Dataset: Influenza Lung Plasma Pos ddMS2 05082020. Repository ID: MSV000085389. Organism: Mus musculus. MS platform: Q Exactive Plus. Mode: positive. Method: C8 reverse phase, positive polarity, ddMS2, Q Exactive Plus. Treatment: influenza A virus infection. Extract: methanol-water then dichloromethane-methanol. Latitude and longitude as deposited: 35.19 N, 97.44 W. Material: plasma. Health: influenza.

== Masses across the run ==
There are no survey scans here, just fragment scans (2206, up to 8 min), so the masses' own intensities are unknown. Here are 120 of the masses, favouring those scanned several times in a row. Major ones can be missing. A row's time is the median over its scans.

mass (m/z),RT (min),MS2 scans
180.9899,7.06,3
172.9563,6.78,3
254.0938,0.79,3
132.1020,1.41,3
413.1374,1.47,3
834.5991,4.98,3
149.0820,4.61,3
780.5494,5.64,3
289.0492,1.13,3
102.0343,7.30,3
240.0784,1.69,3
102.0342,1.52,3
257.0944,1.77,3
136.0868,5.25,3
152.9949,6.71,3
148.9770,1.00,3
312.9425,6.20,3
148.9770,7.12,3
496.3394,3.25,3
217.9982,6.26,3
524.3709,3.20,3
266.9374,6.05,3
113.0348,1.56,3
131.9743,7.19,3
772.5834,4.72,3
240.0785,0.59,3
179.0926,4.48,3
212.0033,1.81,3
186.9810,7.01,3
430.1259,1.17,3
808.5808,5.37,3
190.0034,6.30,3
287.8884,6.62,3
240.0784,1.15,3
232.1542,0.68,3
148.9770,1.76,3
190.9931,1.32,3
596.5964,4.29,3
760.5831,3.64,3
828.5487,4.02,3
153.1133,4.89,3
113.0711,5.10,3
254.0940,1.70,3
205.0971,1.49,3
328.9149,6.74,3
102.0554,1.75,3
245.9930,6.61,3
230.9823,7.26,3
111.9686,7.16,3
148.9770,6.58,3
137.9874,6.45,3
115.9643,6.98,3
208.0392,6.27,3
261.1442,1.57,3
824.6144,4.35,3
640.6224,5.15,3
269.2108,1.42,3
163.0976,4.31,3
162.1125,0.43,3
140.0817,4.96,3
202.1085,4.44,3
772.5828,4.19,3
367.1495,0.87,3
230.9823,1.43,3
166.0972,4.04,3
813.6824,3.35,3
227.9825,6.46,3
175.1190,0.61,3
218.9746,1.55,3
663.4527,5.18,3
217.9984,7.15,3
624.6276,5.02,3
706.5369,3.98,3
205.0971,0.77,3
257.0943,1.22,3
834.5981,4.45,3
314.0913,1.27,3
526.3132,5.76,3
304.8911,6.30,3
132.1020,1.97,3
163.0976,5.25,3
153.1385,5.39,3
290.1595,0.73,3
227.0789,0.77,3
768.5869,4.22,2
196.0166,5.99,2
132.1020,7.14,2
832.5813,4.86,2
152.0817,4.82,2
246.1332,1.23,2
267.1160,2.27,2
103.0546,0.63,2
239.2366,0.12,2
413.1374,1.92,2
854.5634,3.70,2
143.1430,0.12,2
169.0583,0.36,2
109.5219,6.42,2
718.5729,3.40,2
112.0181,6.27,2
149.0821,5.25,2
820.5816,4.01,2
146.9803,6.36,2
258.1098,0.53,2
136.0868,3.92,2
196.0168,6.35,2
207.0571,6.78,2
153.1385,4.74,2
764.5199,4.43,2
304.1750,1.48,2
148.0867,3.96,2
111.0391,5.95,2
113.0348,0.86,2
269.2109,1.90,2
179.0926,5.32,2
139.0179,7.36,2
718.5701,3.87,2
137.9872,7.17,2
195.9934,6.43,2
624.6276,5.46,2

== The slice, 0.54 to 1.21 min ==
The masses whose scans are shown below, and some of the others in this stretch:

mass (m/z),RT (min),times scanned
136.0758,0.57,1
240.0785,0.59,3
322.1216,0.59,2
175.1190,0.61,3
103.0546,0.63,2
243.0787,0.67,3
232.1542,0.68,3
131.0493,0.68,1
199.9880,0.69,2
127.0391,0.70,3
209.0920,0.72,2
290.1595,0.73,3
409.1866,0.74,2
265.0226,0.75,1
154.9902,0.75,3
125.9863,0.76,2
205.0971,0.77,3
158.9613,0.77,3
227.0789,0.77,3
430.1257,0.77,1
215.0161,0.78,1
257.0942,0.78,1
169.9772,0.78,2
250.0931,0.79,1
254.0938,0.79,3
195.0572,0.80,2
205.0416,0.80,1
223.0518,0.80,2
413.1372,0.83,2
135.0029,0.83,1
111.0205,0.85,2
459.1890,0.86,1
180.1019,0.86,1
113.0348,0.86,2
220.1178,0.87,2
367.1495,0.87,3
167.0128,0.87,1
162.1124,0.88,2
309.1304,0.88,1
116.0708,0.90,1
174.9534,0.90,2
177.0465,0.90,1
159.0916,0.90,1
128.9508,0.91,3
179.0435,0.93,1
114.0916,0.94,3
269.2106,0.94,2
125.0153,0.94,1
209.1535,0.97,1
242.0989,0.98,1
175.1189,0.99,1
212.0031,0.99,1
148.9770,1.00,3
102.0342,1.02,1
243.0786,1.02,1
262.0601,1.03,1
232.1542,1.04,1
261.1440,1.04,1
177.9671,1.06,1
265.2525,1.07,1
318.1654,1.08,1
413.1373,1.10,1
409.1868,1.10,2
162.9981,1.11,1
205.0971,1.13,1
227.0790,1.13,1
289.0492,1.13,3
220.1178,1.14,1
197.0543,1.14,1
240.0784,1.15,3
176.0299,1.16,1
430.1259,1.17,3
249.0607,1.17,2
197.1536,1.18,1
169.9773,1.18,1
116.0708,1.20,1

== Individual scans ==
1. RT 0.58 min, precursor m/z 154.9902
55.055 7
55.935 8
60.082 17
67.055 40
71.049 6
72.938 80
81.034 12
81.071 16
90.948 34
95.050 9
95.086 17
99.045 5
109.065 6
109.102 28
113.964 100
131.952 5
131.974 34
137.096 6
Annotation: Likely iron adduct ion: FeC4H7N2O+.

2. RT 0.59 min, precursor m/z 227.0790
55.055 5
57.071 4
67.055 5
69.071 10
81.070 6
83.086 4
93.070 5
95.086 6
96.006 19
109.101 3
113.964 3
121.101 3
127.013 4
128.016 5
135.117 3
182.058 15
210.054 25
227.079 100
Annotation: Likely Tryptophan, NC(Cc1c[nH]c2ccccc12)C(=O)O (C11H12N2O2, [M+Na]+).
Annotated peaks: 227.079 precursor; 210.054 C11H9NNaO2+ (NH3 lost); 182.058 C10H9NNaO+ (CH3NO lost); 96.006 C2H3NNaO2+; 95.086 C7H11+; 93.070 C7H9+; 81.070 C6H9+; 69.071 C5H9+; 67.055 C5H7+; 57.071 C4H9+; 55.055 C4H7+
Ranked candidates for C11H12N2O2 [M+Na]+: Tryptophan, NC(Cc1c[nH]c2ccccc12)C(=O)O 75%; other 25%

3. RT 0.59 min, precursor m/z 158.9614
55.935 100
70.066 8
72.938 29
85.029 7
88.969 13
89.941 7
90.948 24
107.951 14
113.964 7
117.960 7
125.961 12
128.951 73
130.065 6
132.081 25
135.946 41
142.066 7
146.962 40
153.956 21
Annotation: Reads as salt cluster ion.

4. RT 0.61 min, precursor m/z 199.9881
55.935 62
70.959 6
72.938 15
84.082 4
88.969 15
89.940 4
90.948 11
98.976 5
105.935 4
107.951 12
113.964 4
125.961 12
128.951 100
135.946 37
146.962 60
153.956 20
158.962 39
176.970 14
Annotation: Reads as inorganic or metal-containing ion.

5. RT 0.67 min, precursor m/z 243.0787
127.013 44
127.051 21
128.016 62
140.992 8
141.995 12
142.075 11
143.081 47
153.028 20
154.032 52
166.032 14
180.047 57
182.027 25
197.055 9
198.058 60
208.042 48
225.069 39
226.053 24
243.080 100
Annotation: Likely iron adduct ion: FeC9H19N2O2+.

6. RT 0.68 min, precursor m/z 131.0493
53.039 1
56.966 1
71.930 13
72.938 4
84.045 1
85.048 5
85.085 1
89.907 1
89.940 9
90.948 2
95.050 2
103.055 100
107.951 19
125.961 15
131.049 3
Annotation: Cinnamic acid, C9H8O2, [M+H-H2O]+, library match (level 2). SMILES O=C(O)C=Cc1ccccc1 No standard was run, so an isomer is possible.
Annotated peaks: 131.049 precursor; 103.055 C8H7+ (CO lost)

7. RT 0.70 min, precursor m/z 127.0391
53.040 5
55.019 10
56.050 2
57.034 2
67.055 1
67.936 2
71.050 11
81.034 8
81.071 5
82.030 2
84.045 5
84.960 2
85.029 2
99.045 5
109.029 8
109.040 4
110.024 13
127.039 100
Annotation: Composition C6H7O3+; not identified further. Class: Pyrans.
Annotated peaks: 127.039 precursor; 109.029 C6H5O2+ (H2O lost); 99.045 C5H7O2+ (CO lost); 85.029 C4H5O2+ (C2H2O lost); 81.034 C5H5O+ (CH2O2 lost); 71.050 C4H7O+ (C2O2 lost); 57.034 C3H5O+ (C3H2O2 lost); 55.019 C3H3O+ (C3H4O2 lost); 53.040 C4H5+ (C2H2O3 lost)

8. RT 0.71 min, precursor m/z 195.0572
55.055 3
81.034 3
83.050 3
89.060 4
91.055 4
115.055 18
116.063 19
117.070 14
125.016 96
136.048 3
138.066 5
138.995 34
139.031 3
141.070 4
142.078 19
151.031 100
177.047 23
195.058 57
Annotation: Ion formula probably C11H12ClO+. May be an in-source fragment.
Annotated peaks: 195.058 precursor; 177.047 C11H10Cl+ (H2O lost); 151.031 C9H8Cl+ (C2H4O lost); 142.078 C11H10+•; 141.070 C11H9+; 138.995 C7H4ClO+ (C4H8 lost); 125.016 C7H6Cl+ (C4H6O lost); 117.070 C9H9+ (C2H3ClO lost); 116.063 C9H8+•; 115.055 C9H7+ (C2H5ClO lost)

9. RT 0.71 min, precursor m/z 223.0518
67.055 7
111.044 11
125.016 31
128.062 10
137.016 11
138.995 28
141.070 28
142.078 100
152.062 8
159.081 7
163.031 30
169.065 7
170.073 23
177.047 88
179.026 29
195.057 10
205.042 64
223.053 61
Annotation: Likely formula C12H11ClO2 ([M+H]+, ion C12H12ClO2+).
Annotated peaks: 223.053 precursor; 205.042 C12H10ClO+ (H2O lost); 195.057 C11H12ClO+ (CO lost); 179.026 C10H8ClO+ (C2H4O lost); 177.047 C11H10Cl+ (CH2O2 lost); 170.073 C12H10O+•; 169.065 C12H9O+; 163.031 C10H8Cl+ (C2H4O2 lost); 159.081 C11H11O+ (CHClO lost); 142.078 C11H10+•; 141.070 C11H9+ (CH3ClO2 lost); 138.995 C7H4ClO+ (C5H8O lost); 137.016 C8H6Cl+ (C4H6O2 lost); 125.016 C7H6Cl+ (C5H6O2 lost); 111.044 C6H7O2+; 67.055 C5H7+
Ranked candidates for C12H11ClO2 [M+H]+: 4-(4-chlorophenyl)cyclohexane-1,2-dione, O=C1CCC(c2ccc(Cl)cc2)CC1=O 6%; 2-(4-chlorophenyl)-4-methyl-2,3-dihydropyran-6-one, CC1=CC(=O)OC(c2ccc(Cl)cc2)C1 5%; other 89%

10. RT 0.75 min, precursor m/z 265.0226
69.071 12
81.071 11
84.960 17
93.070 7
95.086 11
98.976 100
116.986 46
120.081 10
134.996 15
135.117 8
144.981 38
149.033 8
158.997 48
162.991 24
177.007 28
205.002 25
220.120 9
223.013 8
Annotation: Likely calcium adduct ion: CaC7H13O8+.

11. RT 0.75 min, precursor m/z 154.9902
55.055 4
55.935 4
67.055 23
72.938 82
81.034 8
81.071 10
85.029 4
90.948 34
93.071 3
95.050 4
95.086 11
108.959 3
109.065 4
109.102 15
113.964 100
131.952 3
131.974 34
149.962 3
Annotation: Likely iron adduct ion: FeC4H7N2O+.

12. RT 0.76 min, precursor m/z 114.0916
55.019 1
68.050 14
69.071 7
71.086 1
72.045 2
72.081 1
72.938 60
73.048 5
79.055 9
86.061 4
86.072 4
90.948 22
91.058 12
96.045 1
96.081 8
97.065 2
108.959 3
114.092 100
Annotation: Likely formula C6H11NO ([M+H]+, ion C6H12NO+).

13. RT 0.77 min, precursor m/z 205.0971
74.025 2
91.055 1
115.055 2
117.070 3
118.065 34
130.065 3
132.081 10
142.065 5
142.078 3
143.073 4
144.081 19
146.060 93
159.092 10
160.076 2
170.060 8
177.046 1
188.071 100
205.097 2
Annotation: Comes out with scan 2, and the two masses fit one molecule, C11H12N2O2, as [M+Na]+ there and [M+H]+ here. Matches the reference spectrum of Tryptophan. Formula C11H12N2O2, ion [M+H]+, structure NC(Cc1c[nH]c2ccccc12)C(=O)O.
Annotated peaks: 205.097 precursor; 188.071 C11H10NO2+ (NH3 lost); 170.060 C11H8NO+ (H2O + NH3 lost); 160.076 C10H10NO+ (CH3NO lost); 159.092 C10H11N2+ tryptophan immonium; 146.060 C9H8NO+ (C2H5NO lost); 144.081 C10H10N+ (CH3NO2 lost); 142.065 C10H8N+ (CH5NO2 lost); 132.081 C9H10N+ from *Cc1c[nH]c2ccccc12; 130.065 C9H8N+ indolylmethyl (quinolinium); 118.065 C8H8N+ from *c1c[nH]c2ccccc12; 117.070 C9H9+ (C2H4N2O2 lost); 115.055 C9H7+ (C2H6N2O2 lost); 91.055 C7H7+; 74.025 C2H4NO2+

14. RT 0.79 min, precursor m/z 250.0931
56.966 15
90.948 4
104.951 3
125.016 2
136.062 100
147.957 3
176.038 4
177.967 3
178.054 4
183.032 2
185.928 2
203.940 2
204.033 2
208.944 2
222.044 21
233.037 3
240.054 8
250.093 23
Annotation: Ion formula probably C10H12N5O3+. Another ion of the same compound would help confirm this.
Annotated peaks: 250.093 precursor; 136.062 C5H6N5+

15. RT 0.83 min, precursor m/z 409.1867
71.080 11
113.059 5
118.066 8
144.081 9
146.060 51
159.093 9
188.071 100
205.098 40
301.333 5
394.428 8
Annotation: This mass peaks at the same time as that of scan 2, and together they fit one molecule, C11H12N2O2, as [M+Na]+ there and [2M+H]+ here. That would make the ion C22H25N4O4+.
Annotated peaks: 205.098 C11H13N2O2+; 188.071 C11H10NO2+; 159.093 C10H11N2+; 146.060 C9H8NO+; 144.081 C10H10N+; 118.066 C8H8N+

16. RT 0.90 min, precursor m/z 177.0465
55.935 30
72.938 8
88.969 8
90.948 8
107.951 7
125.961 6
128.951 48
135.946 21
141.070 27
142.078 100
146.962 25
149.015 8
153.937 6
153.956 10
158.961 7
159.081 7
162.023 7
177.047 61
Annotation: Composition C11H10Cl+; not identified further. May be an in-source fragment.

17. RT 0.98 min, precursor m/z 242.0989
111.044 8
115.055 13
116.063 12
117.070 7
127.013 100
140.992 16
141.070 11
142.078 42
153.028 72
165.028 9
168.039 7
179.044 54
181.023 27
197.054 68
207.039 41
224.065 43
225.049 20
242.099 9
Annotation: Composition C9H17NNaO5+; not identified further. Much of the strong signal is not assigned to this ion.

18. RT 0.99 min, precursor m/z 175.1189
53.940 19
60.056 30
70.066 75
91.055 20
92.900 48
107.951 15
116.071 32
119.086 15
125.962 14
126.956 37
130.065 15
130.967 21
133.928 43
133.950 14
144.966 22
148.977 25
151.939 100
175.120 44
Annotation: Ion formula probably C6H15N4O2+. May be an in-source fragment. Much of the strong signal is not assigned to this ion.

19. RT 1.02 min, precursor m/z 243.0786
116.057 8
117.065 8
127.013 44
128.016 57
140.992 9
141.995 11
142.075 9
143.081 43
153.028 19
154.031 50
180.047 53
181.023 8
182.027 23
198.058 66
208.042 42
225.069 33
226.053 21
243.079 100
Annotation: Likely iron adduct ion: FeC9H19N2O2+.

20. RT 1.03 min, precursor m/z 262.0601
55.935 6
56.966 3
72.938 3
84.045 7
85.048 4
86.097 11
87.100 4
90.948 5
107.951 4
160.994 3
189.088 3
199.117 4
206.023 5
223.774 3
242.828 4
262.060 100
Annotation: Composition C12H14ClNNaO2+; not identified further. Another ion of the same compound would help confirm this.

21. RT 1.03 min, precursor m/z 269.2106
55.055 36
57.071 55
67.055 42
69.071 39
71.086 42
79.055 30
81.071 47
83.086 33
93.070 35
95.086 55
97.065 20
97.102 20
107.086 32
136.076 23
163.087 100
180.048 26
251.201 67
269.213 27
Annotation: Composition C16H29O3+; not identified further.
Annotated peaks: 269.213 precursor; 251.201 C16H27O2+ (H2O lost); 107.086 C8H11+; 97.102 C7H13+; 97.065 C6H9O+; 95.086 C7H11+; 93.070 C7H9+; 83.086 C6H11+; 81.071 C6H9+; 79.055 C6H7+; 71.086 C5H11+; 69.071 C5H9+; 67.055 C5H7+; 57.071 C4H9+; 55.055 C4H7+

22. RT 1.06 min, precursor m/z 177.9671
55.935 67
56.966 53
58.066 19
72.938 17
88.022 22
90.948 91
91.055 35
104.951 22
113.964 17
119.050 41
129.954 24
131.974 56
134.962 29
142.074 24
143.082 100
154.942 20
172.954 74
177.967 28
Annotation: Reads as inorganic or metal-containing ion.

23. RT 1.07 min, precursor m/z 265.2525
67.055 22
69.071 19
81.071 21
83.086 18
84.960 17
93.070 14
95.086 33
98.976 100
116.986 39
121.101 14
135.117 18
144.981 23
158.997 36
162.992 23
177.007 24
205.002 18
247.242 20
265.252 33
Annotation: Composition C18H33O+; not identified further. Much of the strong signal is not assigned to this ion.

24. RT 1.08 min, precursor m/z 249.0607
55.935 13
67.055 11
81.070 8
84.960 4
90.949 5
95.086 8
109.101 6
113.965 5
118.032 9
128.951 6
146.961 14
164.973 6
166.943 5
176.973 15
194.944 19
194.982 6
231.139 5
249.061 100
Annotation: Likely iron adduct ion: FeC9H21O2S+.

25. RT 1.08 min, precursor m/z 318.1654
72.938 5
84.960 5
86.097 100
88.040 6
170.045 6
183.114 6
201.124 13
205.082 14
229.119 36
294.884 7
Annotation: Likely formula C13H23N3O6 ([M+H]+, ion C13H24N3O6+).
Annotated peaks: 229.119 C10H17N2O4+ (C3H7NO2 lost); 205.082 C7H13N2O5+; 201.124 C9H17N2O3+; 183.114 C9H15N2O2+; 170.045 C7H8NO4+; 88.040 C3H6NO2+; 86.097 C5H12N+
Ranked candidates for C13H23N3O6 [M+H]+: Ile-Asp-Ala, CCC(C)C(N)C(=O)NC(CC(=O)O)C(=O)NC(C)C(=O)O 43%; Leu-Asp-Ala, CC(C)CC(N)C(=O)NC(CC(=O)O)C(=O)NC(C)C(=O)O 9%; other 48%

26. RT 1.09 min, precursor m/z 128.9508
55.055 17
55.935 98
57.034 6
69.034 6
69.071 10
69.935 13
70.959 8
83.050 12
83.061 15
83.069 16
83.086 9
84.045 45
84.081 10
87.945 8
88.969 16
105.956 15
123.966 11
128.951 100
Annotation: Ion formula probably C2H3Cl2O2+. This scan alone may not settle the call. Much of the strong signal is not assigned to this ion.

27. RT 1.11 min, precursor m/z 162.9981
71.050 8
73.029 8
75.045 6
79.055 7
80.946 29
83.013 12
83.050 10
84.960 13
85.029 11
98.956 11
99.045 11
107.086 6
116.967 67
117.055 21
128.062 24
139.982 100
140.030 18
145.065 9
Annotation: Reads as inorganic or metal-containing ion. This scan alone may not settle the call.

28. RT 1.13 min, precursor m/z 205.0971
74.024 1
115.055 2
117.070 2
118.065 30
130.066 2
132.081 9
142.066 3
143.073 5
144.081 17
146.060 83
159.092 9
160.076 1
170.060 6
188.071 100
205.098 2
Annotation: Level 2: Tryptophan | C11H12N2O2 | [M+H]+ | OC(=O)C(N)Cc1c[nH]c2ccccc12 The isomer O=C(O)CNCc1c[nH]c2ccccc12 fits about as well.
Annotated peaks: 205.098 precursor; 188.071 C11H10NO2+ (NH3 lost); 170.060 C11H8NO+ (H2O + NH3 lost); 160.076 C10H10NO+ (CH3NO lost); 159.092 C10H11N2+ (CH2O2 lost); 146.060 C9H8NO+ (C2H5NO lost); 144.081 C10H10N+ (CH3NO2 lost); 142.066 C10H8N+ (CH5NO2 lost); 132.081 C9H10N+ (C2H3NO2 lost); 130.066 C9H8N+ (C2H5NO2 lost); 118.065 C8H8N+ (C3H5NO2 lost); 117.070 C9H9+ (C2H4N2O2 lost); 115.055 C9H7+ (C2H6N2O2 lost); 74.024 C2H4NO2+

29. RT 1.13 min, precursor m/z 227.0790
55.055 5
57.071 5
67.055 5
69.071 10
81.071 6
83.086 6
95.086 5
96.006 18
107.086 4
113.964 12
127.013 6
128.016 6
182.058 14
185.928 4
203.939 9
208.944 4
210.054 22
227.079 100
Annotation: Elutes with scan 28, and the two masses fit one molecule, C11H12N2O2, as [M+H]+ there and [M+Na]+ here. Likely Tryptophan, NC(Cc1c[nH]c2ccccc12)C(=O)O (C11H12N2O2, [M+Na]+).
Annotated peaks: 227.079 precursor; 210.054 C11H9NNaO2+ (NH3 lost); 182.058 C10H9NNaO+ (CH3NO lost); 107.086 C8H11+; 96.006 C2H3NNaO2+; 95.086 C7H11+; 81.071 C6H9+; 69.071 C5H9+; 67.055 C5H7+; 57.071 C4H9+; 55.055 C4H7+
Ranked candidates for C11H12N2O2 [M+Na]+: Tryptophan, NC(Cc1c[nH]c2ccccc12)C(=O)O 76%; other 24%

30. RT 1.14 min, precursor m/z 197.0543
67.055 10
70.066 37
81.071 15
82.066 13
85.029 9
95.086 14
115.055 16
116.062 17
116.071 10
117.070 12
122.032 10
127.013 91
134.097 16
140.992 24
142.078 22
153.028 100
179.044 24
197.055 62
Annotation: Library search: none. No confident formula. Mass differences fit H2O to 179.044, C4H8 to 140.992. Low-mass fragments fit 116.071 C5H10NO2+, 85.029 C4H5O2+, 70.066 C4H8N+. Commonly read as 70.066 (proline immonium), though other structures fit.

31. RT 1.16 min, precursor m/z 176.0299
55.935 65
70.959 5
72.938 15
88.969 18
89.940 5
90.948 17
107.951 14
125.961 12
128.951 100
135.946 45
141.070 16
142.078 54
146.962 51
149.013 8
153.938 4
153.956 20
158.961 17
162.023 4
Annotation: Reads as inorganic or metal-containing ion.

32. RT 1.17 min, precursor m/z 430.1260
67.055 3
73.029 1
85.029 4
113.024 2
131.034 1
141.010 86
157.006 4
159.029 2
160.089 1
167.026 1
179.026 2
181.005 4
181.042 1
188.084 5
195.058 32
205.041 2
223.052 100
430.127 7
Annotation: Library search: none. Formula candidates: C18H25NO9P+, score 0.34; C19H25ClNO8+, score 0.20; C20H25KNO7+, score 0.11.

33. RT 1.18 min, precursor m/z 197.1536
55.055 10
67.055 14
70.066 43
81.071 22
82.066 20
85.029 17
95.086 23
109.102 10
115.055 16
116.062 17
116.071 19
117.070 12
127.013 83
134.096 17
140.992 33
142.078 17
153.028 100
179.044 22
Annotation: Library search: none. No confident formula. Low-mass fragments fit 109.102 C8H13+, 95.086 C7H11+, 85.029 C4H5O2+, 81.071 C6H9+, 67.055 C5H7+, 55.055 C4H7+.

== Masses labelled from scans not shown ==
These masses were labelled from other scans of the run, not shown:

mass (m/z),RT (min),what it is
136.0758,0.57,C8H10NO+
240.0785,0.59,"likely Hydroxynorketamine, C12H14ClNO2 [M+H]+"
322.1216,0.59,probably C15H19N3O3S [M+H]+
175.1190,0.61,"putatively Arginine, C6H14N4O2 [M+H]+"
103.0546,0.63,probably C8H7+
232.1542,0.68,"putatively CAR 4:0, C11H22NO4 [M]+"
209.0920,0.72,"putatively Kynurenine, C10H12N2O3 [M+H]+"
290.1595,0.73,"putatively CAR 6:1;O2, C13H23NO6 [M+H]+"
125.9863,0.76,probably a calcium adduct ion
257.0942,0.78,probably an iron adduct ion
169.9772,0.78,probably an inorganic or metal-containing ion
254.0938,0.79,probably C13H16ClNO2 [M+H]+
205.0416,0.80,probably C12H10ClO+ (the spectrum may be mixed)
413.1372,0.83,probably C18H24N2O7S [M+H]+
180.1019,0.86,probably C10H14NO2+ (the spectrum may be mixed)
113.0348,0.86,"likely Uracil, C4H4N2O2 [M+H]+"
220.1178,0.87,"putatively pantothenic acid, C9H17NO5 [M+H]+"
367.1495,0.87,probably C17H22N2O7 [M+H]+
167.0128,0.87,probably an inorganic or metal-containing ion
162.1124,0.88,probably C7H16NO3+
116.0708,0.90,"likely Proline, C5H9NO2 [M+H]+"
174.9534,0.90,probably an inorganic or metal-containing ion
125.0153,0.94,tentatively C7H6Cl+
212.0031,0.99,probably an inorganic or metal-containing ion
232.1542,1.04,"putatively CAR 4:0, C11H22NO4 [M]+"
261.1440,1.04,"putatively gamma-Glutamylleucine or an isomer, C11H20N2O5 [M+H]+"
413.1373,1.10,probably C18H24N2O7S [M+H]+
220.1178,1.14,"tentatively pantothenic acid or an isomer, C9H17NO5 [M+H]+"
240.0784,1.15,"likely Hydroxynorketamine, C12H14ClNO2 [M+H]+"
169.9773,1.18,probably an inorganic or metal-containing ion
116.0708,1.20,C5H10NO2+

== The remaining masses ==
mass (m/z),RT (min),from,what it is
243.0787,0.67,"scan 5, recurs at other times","probably an iron adduct ion (perhaps background, or a peak's tail)"
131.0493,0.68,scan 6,"putatively Cinnamic acid, C9H8O2 [M+H-H2O]+"
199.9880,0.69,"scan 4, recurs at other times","probably an inorganic or metal-containing ion (perhaps background, or a peak's tail)"
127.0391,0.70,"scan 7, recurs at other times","C6H7O3+ (perhaps background, or a peak's tail)"
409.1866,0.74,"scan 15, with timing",probably [2M+H]+ of the molecule that gives 205.0971 (putatively Tryptophan)
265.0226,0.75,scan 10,probably a calcium adduct ion
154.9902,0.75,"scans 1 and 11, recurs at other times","probably an iron adduct ion (perhaps background, or a peak's tail)"
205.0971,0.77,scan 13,"putatively Tryptophan, C11H12N2O2 [M+H]+"
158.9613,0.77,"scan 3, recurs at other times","probably a salt cluster ion (perhaps background, or a peak's tail)"
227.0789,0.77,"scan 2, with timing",probably [M+Na]+ of the molecule that gives 205.0971 (putatively Tryptophan)
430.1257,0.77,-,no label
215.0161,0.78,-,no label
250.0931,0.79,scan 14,tentatively C10H12N5O3+
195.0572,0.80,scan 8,tentatively C11H12ClO+
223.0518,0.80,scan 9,probably C12H11ClO2 [M+H]+
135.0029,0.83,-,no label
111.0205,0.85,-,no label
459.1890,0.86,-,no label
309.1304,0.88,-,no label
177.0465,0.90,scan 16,probably C11H10Cl+
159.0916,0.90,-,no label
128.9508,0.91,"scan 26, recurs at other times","tentatively C2H3Cl2O2+ (the spectrum may be mixed) (perhaps background, or a peak's tail)"
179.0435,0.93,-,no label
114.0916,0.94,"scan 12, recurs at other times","probably C6H11NO [M+H]+ (perhaps background, or a peak's tail)"
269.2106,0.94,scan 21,C16H29O3+
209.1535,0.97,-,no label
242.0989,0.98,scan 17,probably C9H17NNaO5+ (the spectrum may be mixed)
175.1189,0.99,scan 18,tentatively C6H15N4O2+ (the spectrum may be mixed)
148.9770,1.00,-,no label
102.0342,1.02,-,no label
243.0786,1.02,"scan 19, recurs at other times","probably an iron adduct ion (perhaps background, or a peak's tail)"
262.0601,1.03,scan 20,probably C12H14ClNNaO2+
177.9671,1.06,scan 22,probably an inorganic or metal-containing ion
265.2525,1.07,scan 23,probably C18H33O+ (the spectrum may be mixed)
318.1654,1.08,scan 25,probably C13H23N3O6 [M+H]+
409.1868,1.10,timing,probably [2M+H]+ of the molecule that gives 205.0971 (putatively Tryptophan or an isomer)
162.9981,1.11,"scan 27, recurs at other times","probably an inorganic or metal-containing ion (perhaps background, or a peak's tail)"
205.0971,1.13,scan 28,"putatively Tryptophan or an isomer, C11H12N2O2 [M+H]+"
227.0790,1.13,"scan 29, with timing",probably [M+Na]+ of the molecule that gives 205.0971 (putatively Tryptophan or an isomer)
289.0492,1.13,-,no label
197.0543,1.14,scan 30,no label
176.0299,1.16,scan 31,probably an inorganic or metal-containing ion
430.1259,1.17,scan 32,no label
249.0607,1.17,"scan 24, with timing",probably [M+2Na-H]+ of the molecule that gives 205.0971 (putatively Tryptophan or an isomer)
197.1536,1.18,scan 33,no label

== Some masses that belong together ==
- At 0.77 min, 3 masses probably come from one molecule, putatively Tryptophan (C11H12N2O2): 205.0971 [M+H]+, 227.0789 [M+Na]+ and 409.1866 [2M+H]+.
- At 1.13 min, 4 masses probably come from one molecule, putatively Tryptophan or an isomer (C11H12N2O2): 205.0971 [M+H]+, 227.0790 [M+Na]+, 249.0607 [M+2Na-H]+ and 409.1868 [2M+H]+.